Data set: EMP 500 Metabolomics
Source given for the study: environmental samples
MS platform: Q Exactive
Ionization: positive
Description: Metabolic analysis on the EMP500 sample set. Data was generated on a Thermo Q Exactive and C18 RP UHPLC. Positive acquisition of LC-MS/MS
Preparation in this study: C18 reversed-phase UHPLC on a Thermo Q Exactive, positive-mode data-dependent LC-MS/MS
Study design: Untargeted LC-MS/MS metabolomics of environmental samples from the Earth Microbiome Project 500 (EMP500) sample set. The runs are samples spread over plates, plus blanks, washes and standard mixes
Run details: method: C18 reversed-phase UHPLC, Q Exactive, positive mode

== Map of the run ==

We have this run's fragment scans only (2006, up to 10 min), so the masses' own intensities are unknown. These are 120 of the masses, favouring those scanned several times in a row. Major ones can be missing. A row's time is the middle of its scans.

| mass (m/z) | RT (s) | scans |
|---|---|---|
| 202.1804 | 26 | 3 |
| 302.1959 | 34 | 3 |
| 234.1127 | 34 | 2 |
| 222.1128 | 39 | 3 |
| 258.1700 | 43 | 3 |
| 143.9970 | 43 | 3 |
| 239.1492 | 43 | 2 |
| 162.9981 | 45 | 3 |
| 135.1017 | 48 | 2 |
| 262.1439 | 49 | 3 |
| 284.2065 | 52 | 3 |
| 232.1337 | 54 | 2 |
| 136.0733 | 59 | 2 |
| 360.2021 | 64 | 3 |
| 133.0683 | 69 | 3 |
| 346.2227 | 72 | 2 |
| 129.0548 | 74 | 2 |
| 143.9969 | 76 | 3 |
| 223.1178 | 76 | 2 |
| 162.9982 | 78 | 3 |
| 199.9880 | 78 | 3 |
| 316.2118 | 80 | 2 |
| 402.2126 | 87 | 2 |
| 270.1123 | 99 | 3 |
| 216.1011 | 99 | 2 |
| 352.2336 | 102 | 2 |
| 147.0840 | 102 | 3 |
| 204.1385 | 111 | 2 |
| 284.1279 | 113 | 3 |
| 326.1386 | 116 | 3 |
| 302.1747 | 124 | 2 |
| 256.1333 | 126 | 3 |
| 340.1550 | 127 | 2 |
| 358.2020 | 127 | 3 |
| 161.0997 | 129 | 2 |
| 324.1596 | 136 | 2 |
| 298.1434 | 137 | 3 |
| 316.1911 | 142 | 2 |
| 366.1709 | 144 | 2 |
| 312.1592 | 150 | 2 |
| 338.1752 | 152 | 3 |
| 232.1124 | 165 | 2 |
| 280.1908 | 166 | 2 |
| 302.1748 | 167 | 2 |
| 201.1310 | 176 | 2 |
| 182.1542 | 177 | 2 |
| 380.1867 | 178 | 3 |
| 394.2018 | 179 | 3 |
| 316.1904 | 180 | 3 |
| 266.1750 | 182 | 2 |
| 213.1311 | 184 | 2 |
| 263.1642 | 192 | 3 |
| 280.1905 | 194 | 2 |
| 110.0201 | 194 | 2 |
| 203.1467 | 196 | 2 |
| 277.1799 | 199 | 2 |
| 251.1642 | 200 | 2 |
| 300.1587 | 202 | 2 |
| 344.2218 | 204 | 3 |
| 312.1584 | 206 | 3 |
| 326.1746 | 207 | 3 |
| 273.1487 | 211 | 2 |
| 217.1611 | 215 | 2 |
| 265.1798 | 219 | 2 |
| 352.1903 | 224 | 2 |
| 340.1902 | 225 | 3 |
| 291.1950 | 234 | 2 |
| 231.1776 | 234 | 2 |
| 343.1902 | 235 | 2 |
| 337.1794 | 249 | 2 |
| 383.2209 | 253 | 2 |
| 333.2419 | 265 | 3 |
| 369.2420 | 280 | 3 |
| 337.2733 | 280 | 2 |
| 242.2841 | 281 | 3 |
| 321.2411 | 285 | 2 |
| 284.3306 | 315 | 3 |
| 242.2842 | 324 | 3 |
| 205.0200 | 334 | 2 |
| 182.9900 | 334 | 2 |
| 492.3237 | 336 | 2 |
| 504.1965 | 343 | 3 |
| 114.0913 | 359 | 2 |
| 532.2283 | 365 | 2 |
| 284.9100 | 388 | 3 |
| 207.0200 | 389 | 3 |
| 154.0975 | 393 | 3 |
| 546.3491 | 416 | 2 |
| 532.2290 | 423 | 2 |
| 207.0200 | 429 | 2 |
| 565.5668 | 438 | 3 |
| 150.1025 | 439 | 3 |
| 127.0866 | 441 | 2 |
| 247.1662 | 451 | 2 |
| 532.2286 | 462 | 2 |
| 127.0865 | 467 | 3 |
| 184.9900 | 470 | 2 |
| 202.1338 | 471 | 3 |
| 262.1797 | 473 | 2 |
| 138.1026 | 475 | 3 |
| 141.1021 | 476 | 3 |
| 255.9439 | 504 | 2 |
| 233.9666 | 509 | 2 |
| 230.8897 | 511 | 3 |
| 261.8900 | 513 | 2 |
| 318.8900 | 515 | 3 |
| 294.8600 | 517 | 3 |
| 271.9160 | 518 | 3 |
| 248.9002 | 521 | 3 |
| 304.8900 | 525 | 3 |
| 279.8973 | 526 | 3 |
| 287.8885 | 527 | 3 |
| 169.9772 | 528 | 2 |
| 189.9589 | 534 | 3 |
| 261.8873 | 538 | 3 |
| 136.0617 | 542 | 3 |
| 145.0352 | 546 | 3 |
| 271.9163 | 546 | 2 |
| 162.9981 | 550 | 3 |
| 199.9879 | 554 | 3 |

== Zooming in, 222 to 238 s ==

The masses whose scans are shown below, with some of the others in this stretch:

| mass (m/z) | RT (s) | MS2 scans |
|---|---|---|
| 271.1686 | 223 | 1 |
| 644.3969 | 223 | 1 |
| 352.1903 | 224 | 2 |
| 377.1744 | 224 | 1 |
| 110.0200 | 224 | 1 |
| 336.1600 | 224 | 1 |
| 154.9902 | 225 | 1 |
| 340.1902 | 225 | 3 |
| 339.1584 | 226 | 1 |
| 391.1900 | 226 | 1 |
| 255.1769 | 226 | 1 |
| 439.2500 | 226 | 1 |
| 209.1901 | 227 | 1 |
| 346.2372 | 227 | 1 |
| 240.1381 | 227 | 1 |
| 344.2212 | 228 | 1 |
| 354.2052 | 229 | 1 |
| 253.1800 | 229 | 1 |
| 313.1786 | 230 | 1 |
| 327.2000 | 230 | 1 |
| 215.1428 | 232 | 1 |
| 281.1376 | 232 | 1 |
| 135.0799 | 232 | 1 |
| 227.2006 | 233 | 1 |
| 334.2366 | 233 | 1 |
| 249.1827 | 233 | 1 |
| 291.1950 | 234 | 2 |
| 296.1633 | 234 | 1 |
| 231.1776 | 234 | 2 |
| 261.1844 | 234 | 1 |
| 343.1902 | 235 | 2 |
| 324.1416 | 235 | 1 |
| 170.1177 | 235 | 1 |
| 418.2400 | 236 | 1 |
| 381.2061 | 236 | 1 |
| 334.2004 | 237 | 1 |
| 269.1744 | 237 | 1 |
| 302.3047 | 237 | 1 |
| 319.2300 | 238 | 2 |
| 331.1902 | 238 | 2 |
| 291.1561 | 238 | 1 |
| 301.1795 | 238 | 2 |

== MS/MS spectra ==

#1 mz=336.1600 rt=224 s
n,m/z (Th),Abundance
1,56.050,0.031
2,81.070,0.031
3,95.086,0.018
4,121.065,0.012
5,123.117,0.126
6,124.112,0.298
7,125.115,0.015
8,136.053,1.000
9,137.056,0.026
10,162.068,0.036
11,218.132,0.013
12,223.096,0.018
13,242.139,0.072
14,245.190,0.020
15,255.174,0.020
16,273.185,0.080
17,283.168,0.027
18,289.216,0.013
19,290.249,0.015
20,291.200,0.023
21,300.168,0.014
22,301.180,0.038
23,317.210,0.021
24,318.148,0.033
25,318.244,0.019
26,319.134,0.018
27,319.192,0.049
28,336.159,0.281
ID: Formula candidates: C21H22NO3+, score 0.91. The first would be C21H21NO3 as [M+H]+. Assuming C21H22NO3+: peaks explained: 124.112 C8H14N+, 123.117 C9H15+. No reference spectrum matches.

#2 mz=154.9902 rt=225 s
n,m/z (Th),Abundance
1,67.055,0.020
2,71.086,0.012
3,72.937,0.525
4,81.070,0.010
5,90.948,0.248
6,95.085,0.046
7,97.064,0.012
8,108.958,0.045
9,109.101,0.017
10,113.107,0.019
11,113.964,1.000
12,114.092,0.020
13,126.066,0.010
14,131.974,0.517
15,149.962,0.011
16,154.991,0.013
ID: Likely inorganic or metal-containing ion.

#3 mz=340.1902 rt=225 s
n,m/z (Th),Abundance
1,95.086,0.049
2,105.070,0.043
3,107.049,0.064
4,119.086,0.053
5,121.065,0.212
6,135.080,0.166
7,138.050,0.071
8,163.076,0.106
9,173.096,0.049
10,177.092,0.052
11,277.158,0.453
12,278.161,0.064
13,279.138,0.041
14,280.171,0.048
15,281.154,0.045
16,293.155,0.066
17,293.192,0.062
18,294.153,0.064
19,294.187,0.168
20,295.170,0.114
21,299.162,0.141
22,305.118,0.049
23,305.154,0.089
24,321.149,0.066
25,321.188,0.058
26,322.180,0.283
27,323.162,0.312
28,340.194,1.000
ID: Losses from the precursor: H2O to 322.180, H2O + NH3 to 305.154, CH3NO to 295.170, C2H4O2 to 280.171. Low-mass fragments fit 119.086 C9H11+, 105.070 C8H9+, 95.086 C7H11+. Formula: undetermined. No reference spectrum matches.

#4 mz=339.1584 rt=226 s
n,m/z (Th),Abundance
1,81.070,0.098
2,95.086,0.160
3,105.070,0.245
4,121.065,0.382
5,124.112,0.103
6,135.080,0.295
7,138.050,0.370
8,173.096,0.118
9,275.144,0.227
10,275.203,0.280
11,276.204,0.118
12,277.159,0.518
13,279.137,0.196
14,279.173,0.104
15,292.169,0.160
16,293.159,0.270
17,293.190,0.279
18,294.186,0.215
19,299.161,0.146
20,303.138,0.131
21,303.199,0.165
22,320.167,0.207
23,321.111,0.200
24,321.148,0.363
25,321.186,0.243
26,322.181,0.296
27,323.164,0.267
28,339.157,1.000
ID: Ion formula C21H23O4+; adduct and structure open.

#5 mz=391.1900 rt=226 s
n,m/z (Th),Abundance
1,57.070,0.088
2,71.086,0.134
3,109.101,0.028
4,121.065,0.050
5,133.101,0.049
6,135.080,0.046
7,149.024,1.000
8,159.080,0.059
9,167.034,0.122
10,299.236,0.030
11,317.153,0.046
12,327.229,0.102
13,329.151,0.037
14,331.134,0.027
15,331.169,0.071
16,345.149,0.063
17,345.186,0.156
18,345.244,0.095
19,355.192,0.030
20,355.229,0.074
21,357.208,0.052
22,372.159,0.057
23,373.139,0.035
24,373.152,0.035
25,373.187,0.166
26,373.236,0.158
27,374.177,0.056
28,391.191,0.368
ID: Ion C25H27O4+, likely [M+H]+ of C25H26O4; structure open.
Annotated peaks:
- 57.070: C4H9+
- 71.086: C5H11+
- 121.065: C8H9O+
- 133.101: C10H13+
- 135.080: C9H11O+
- 149.024: C8H5O3+
- 159.080: C11H11O+
- 167.034: C8H7O4+
- 317.153: C22H21O2+ (loss of C3H6O2)
- 331.169: C23H23O2+ (loss of C2H4O2)
- 345.149: C23H21O3+ (loss of C2H6O)
- 345.186: C24H25O2+ (loss of CH2O2)
- 391.191: C25H27O4+ precursor

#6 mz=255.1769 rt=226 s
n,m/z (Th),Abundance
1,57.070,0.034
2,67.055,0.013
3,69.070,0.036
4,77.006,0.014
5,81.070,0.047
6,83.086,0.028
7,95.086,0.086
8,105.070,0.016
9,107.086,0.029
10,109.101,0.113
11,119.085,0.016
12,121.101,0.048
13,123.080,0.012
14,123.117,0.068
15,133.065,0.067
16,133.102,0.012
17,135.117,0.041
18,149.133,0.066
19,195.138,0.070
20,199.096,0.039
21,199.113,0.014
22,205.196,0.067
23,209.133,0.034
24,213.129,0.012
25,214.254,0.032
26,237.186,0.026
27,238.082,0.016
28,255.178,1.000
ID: Ion formula probably C15H27OS+.
Annotated peaks:
- 57.070: C4H9+
- 67.055: C5H7+
- 69.070: C5H9+
- 77.006: C2H5OS+
- 81.070: C6H9+
- 83.086: C6H11+
- 95.086: C7H11+
- 105.070: C8H9+
- 107.086: C8H11+
- 109.101: C8H13+
- 119.085: C9H11+
- 121.101: C9H13+
- 123.080: C8H11O+
- 123.117: C9H15+
- 133.102: C10H13+
- 135.117: C10H15+
- 149.133: C11H17+
- 205.196: C15H25+ (loss of H2OS)
- 255.178: C15H27OS+ precursor

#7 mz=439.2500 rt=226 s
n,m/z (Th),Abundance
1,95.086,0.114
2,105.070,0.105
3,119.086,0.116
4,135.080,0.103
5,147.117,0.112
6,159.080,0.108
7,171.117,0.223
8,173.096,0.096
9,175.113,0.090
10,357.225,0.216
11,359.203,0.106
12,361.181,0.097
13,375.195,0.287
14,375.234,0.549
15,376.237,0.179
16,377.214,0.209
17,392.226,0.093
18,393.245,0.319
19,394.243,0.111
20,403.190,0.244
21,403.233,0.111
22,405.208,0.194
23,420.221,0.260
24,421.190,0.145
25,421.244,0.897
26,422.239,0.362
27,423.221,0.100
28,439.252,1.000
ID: Losses from the precursor: CH2O2 to 393.245, CH2O2 + H2O to 375.234. Low-mass fragments fit 171.117 C13H15+, 147.117 C11H15+, 119.086 C9H11+, 105.070 C8H9+, 95.086 C7H11+. Formula: undetermined. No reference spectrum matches.

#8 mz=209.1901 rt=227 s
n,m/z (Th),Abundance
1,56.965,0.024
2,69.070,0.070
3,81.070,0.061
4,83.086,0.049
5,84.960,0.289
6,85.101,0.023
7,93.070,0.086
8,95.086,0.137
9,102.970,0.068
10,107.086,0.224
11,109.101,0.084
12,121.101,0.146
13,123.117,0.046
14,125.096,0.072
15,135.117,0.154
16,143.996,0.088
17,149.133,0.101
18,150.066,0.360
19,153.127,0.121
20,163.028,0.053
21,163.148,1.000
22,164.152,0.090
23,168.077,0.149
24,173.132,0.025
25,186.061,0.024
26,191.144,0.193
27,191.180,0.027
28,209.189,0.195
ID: Ion formula C14H25O+; adduct and structure open.
Ranked candidates for C14H26O2 [M+H-H2O]+:
- 2,4,7,9-Tetramethyl-5-decyne-4,7-diol, CC(C)CC(C)(O)C#CC(C)(O)CC(C)C (27%)
- other (73%)
Annotated peaks:
- 69.070: C5H9+
- 81.070: C6H9+
- 83.086: C6H11+
- 93.070: C7H9+
- 95.086: C7H11+
- 107.086: C8H11+
- 109.101: C8H13+
- 121.101: C9H13+ (loss of C5H12O)
- 123.117: C9H15+ (loss of C5H10O)
- 125.096: C8H13O+ (loss of C6H12)
- 135.117: C10H15+ (loss of C4H10O)
- 149.133: C11H17+ (loss of C3H8O)
- 153.127: C10H17O+ (loss of C4H8)
- 163.148: C12H19+ (loss of C2H6O)
- 209.189: C14H25O+ precursor

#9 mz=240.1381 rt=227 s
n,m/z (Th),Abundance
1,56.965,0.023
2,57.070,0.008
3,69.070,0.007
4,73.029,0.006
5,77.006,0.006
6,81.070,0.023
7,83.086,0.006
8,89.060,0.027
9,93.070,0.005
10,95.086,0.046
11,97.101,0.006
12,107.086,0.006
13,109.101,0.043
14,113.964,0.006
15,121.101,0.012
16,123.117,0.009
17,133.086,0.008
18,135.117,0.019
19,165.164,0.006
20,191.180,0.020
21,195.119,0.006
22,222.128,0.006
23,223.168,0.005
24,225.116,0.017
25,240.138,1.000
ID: Ion formula probably C16H18NO+.
Annotated peaks:
- 57.070: C4H9+
- 69.070: C5H9+
- 81.070: C6H9+
- 83.086: C6H11+
- 93.070: C7H9+
- 95.086: C7H11+
- 97.101: C7H13+
- 107.086: C8H11+
- 109.101: C8H13+
- 121.101: C9H13+
- 135.117: C10H15+
- 222.128: C16H16N+ (loss of H2O)
- 225.116: C15H15NO+•
- 240.138: C16H18NO+ precursor

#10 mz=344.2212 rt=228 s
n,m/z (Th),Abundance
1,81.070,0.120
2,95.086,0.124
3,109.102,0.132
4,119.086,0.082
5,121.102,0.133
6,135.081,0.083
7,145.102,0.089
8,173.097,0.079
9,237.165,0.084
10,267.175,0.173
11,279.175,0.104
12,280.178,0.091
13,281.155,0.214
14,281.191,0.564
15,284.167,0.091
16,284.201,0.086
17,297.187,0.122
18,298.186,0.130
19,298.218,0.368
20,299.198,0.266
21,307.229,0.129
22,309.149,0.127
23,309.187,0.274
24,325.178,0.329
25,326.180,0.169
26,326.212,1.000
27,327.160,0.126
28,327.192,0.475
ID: Losses from the precursor: H2O to 326.212. Low-mass fragments fit 145.102 C11H13+, 135.081 C9H11O+, 121.102 C9H13+, 119.086 C9H11+, 109.102 C8H13+, 95.086 C7H11+, 81.070 C6H9+. Formula: undetermined. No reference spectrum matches.

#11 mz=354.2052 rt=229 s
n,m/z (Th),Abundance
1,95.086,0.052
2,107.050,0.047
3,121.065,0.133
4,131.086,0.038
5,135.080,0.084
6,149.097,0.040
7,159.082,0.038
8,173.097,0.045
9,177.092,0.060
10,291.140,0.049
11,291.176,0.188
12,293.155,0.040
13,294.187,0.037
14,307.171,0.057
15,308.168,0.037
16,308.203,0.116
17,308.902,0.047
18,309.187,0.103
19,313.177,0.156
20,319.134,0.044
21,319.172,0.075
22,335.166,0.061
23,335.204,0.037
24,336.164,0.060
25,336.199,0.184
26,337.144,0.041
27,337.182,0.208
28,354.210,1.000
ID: Low-mass fragments fit 149.097 C10H13O+, 131.086 C10H11+, 107.050 C7H7O+, 95.086 C7H11+. Formula: undetermined. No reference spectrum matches.

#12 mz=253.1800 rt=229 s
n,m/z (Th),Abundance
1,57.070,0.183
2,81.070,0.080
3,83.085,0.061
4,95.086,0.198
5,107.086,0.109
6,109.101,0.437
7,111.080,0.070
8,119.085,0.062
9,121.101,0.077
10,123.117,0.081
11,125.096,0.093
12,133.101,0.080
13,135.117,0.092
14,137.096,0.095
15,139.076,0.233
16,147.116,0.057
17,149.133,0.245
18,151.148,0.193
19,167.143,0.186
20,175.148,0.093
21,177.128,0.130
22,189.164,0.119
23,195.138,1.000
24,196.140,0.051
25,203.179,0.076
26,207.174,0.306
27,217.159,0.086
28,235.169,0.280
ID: Ion formula C15H25O3+; adduct and structure open.
Annotated peaks:
- 57.070: C4H9+
- 81.070: C6H9+
- 83.085: C6H11+
- 95.086: C7H11+
- 107.086: C8H11+
- 109.101: C8H13+
- 111.080: C7H11O+
- 119.085: C9H11+
- 121.101: C9H13+
- 123.117: C9H15+
- 125.096: C8H13O+
- 133.101: C10H13+
- 135.117: C10H15+
- 137.096: C9H13O+
- 139.076: C8H11O2+
- 147.116: C11H15+
- 149.133: C11H17+
- 151.148: C11H19+
- 167.143: C11H19O+ (loss of C4H6O2)
- 175.148: C13H19+ (loss of C2H6O3)
- 177.128: C12H17O+ (loss of C3H8O2)
- 189.164: C14H21+ (loss of CH2O2 + H2O)
- 195.138: C12H19O2+ (loss of C3H6O)
- 207.174: C14H23O+ (loss of CH2O2)
- 217.159: C15H21O+ (loss of 2 H2O)
- 235.169: C15H23O2+ (loss of H2O)

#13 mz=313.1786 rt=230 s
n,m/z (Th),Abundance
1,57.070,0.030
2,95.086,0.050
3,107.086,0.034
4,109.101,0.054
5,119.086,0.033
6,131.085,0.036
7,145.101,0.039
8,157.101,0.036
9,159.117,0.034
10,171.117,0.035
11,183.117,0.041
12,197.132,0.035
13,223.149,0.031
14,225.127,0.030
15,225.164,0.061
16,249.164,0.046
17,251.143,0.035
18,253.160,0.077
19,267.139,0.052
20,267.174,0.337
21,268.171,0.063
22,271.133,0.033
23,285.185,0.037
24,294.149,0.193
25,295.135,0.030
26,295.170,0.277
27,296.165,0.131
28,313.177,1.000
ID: Ion formula C18H26NaO3+; adduct and structure open. This ion alone may not settle the call.

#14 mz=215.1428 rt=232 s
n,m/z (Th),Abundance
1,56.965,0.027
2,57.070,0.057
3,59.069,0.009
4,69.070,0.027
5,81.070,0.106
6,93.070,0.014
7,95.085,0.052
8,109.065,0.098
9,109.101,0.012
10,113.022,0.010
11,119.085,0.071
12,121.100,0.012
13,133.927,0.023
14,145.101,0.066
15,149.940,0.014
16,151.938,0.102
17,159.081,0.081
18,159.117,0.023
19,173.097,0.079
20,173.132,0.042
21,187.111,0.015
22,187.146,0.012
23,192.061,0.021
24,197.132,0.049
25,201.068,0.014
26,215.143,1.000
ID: Ion formula C15H19O+; adduct and structure open.
Annotated peaks:
- 57.070: C4H9+
- 69.070: C5H9+
- 81.070: C6H9+
- 93.070: C7H9+
- 95.085: C7H11+
- 109.065: C7H9O+
- 109.101: C8H13+
- 119.085: C9H11+ (loss of C6H8O)
- 121.100: C9H13+ (loss of C6H6O)
- 145.101: C11H13+ (loss of C4H6O)
- 159.081: C11H11O+ (loss of C4H8)
- 159.117: C12H15+ (loss of C3H4O)
- 173.097: C12H13O+ (loss of C3H6)
- 173.132: C13H17+ (loss of C2H2O)
- 187.111: C13H15O+ (loss of C2H4)
- 197.132: C15H17+ (loss of H2O)
- 215.143: C15H19O+ precursor

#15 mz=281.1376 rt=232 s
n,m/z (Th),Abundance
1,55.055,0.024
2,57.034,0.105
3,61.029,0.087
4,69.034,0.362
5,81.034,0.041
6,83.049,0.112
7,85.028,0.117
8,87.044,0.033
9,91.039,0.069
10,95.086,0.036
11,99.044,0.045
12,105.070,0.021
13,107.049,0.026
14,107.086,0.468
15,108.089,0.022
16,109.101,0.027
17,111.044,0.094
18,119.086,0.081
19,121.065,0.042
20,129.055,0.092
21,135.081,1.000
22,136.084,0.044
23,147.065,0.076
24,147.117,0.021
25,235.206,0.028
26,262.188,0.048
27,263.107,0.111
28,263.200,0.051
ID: Ion formula C15H21O5+; adduct and structure open.
Ranked candidates for C15H22O6 [M+H-H2O]+:
- Cc1ccc(C2OC(CO)C(O)C(C(O)CO)O2)cc1C (27%)
- Cc1ccc(C2OCC(O)C(C(O)C(O)CO)O2)cc1C (9%)
- Cc1ccc(C2OCC(O)C(C(O)C(O)CO)O2)c(C)c1 (7%)
- other (57%)
Annotated peaks:
- 57.034: C3H5O+
- 61.029: C2H5O2+
- 69.034: C4H5O+
- 81.034: C5H5O+
- 83.049: C5H7O+
- 85.028: C4H5O2+
- 91.039: C3H7O3+
- 99.044: C5H7O2+
- 107.086: C8H11+
- 111.044: C6H7O2+
- 119.086: C9H11+
- 121.065: C8H9O+
- 129.055: C6H9O3+
- 135.081: C9H11O+
- 147.065: C6H11O4+

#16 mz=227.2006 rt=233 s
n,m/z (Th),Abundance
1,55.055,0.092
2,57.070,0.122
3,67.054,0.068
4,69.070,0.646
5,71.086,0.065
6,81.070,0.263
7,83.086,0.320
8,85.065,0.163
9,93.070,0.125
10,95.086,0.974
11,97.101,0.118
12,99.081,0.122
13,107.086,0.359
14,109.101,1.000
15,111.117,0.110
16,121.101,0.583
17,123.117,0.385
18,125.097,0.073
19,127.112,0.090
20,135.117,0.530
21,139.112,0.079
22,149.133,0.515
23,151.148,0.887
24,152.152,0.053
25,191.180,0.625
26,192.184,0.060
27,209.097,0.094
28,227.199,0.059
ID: Ion formula C14H27O2+; adduct and structure open.
Annotated peaks:
- 55.055: C4H7+
- 57.070: C4H9+
- 67.054: C5H7+
- 69.070: C5H9+
- 71.086: C5H11+
- 81.070: C6H9+
- 83.086: C6H11+
- 85.065: C5H9O+
- 93.070: C7H9+
- 95.086: C7H11+
- 97.101: C7H13+
- 99.081: C6H11O+
- 107.086: C8H11+
- 109.101: C8H13+
- 111.117: C8H15+
- 121.101: C9H13+
- 123.117: C9H15+
- 125.097: C8H13O+
- 127.112: C8H15O+
- 139.112: C9H15O+ (loss of C5H12O)
- 149.133: C11H17+
- 151.148: C11H19+ (loss of C3H8O2)
- 191.180: C14H23+ (loss of 2 H2O)
- 227.199: C14H27O2+ precursor

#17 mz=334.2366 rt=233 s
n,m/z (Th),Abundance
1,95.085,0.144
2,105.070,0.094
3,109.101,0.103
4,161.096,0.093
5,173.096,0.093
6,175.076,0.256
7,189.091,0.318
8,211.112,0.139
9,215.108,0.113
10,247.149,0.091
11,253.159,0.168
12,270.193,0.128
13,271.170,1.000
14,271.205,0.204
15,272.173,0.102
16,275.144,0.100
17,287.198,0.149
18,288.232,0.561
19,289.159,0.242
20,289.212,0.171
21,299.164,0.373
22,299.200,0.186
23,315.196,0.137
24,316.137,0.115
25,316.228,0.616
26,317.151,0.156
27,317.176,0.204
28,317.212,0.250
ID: Losses from the precursor: H2O + NH3 to 299.200, CH2O2 to 288.232. Formula candidates: C20H32NO3+, score 0.91. The first would be C20H31NO3 as [M+H]+. Assuming C20H32NO3+: fragments: 317.212 C20H29O3+, 316.228 C20H30NO2+, 299.200 C20H27O2+, 288.232 C19H30NO+, 271.205 C19H27O+, 271.170 C18H23O2+, 253.159 C18H21O+, 189.091 C12H13O2+, 175.076 C11H11O2+, 173.096 C12H13O+, 161.096 C11H13O+, 109.101 C8H13+, 105.070 C8H9+, 95.085 C7H11+. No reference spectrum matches.

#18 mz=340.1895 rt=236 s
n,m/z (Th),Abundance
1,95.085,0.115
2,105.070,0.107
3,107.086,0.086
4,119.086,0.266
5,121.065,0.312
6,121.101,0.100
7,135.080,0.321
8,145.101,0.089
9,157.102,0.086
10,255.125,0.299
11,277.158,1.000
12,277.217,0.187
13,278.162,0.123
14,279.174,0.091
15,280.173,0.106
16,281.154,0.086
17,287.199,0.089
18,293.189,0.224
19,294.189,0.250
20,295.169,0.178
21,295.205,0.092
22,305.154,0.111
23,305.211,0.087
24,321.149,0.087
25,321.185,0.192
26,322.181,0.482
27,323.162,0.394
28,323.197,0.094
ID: Losses from the precursor: NH3 to 323.162, H2O + NH3 to 305.154, CH3NO to 295.169. Low-mass fragments fit 157.102 C12H13+, 145.101 C11H13+, 121.101 C9H13+, 119.086 C9H11+, 107.086 C8H11+, 105.070 C8H9+, 95.085 C7H11+. Formula: undetermined. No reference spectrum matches.

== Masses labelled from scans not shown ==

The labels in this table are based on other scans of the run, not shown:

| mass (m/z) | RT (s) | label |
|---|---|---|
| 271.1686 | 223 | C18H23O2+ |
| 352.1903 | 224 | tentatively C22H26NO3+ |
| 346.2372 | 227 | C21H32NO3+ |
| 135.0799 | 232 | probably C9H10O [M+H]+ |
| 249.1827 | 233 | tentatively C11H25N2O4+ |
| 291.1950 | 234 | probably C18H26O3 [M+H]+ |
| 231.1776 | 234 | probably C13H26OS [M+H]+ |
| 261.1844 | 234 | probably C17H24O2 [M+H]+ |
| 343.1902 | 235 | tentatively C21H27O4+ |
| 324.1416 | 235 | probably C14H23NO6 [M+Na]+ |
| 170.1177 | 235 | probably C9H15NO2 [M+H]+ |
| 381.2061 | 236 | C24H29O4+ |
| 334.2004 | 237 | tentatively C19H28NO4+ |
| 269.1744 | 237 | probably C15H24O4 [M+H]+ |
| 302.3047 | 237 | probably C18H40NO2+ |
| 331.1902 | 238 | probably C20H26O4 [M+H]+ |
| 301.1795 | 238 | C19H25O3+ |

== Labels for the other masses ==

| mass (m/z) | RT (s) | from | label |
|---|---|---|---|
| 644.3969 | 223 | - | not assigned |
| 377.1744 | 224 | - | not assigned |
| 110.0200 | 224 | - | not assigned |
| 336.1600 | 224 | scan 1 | not assigned |
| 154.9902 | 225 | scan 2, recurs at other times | probably an inorganic or metal-containing ion (perhaps background, or a peak's tail) |
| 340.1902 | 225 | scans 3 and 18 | not assigned |
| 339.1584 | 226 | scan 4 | probably C21H23O4+ |
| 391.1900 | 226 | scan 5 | probably C25H26O4 [M+H]+ |
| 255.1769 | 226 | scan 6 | tentatively C15H27OS+ |
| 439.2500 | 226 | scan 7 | not assigned |
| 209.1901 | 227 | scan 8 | C14H25O+ |
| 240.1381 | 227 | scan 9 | tentatively C16H18NO+ |
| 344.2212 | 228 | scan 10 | not assigned |
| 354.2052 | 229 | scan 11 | not assigned |
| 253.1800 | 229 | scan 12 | C15H25O3+ |
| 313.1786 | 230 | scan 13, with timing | probably [M+Na]+ of the molecule that gives 291.1950 (C18H26O3) |
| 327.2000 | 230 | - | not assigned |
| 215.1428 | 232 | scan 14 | C15H19O+ |
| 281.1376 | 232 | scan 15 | C15H21O5+ |
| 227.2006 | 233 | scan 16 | C14H27O2+ |
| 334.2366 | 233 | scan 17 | not assigned |
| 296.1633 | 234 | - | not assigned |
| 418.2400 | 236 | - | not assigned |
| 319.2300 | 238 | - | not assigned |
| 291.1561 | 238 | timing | probably [M+Na]+ of the molecule that gives 269.1744 (C15H24O4) |

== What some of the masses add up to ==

- At 234 s, 2 masses probably come from one molecule, C18H26O3: 291.1950 [M+H]+ and 313.1786 [M+Na]+.
- At 237 s, 2 masses probably come from one molecule, C15H24O4: 269.1744 [M+H]+ and 291.1561 [M+Na]+.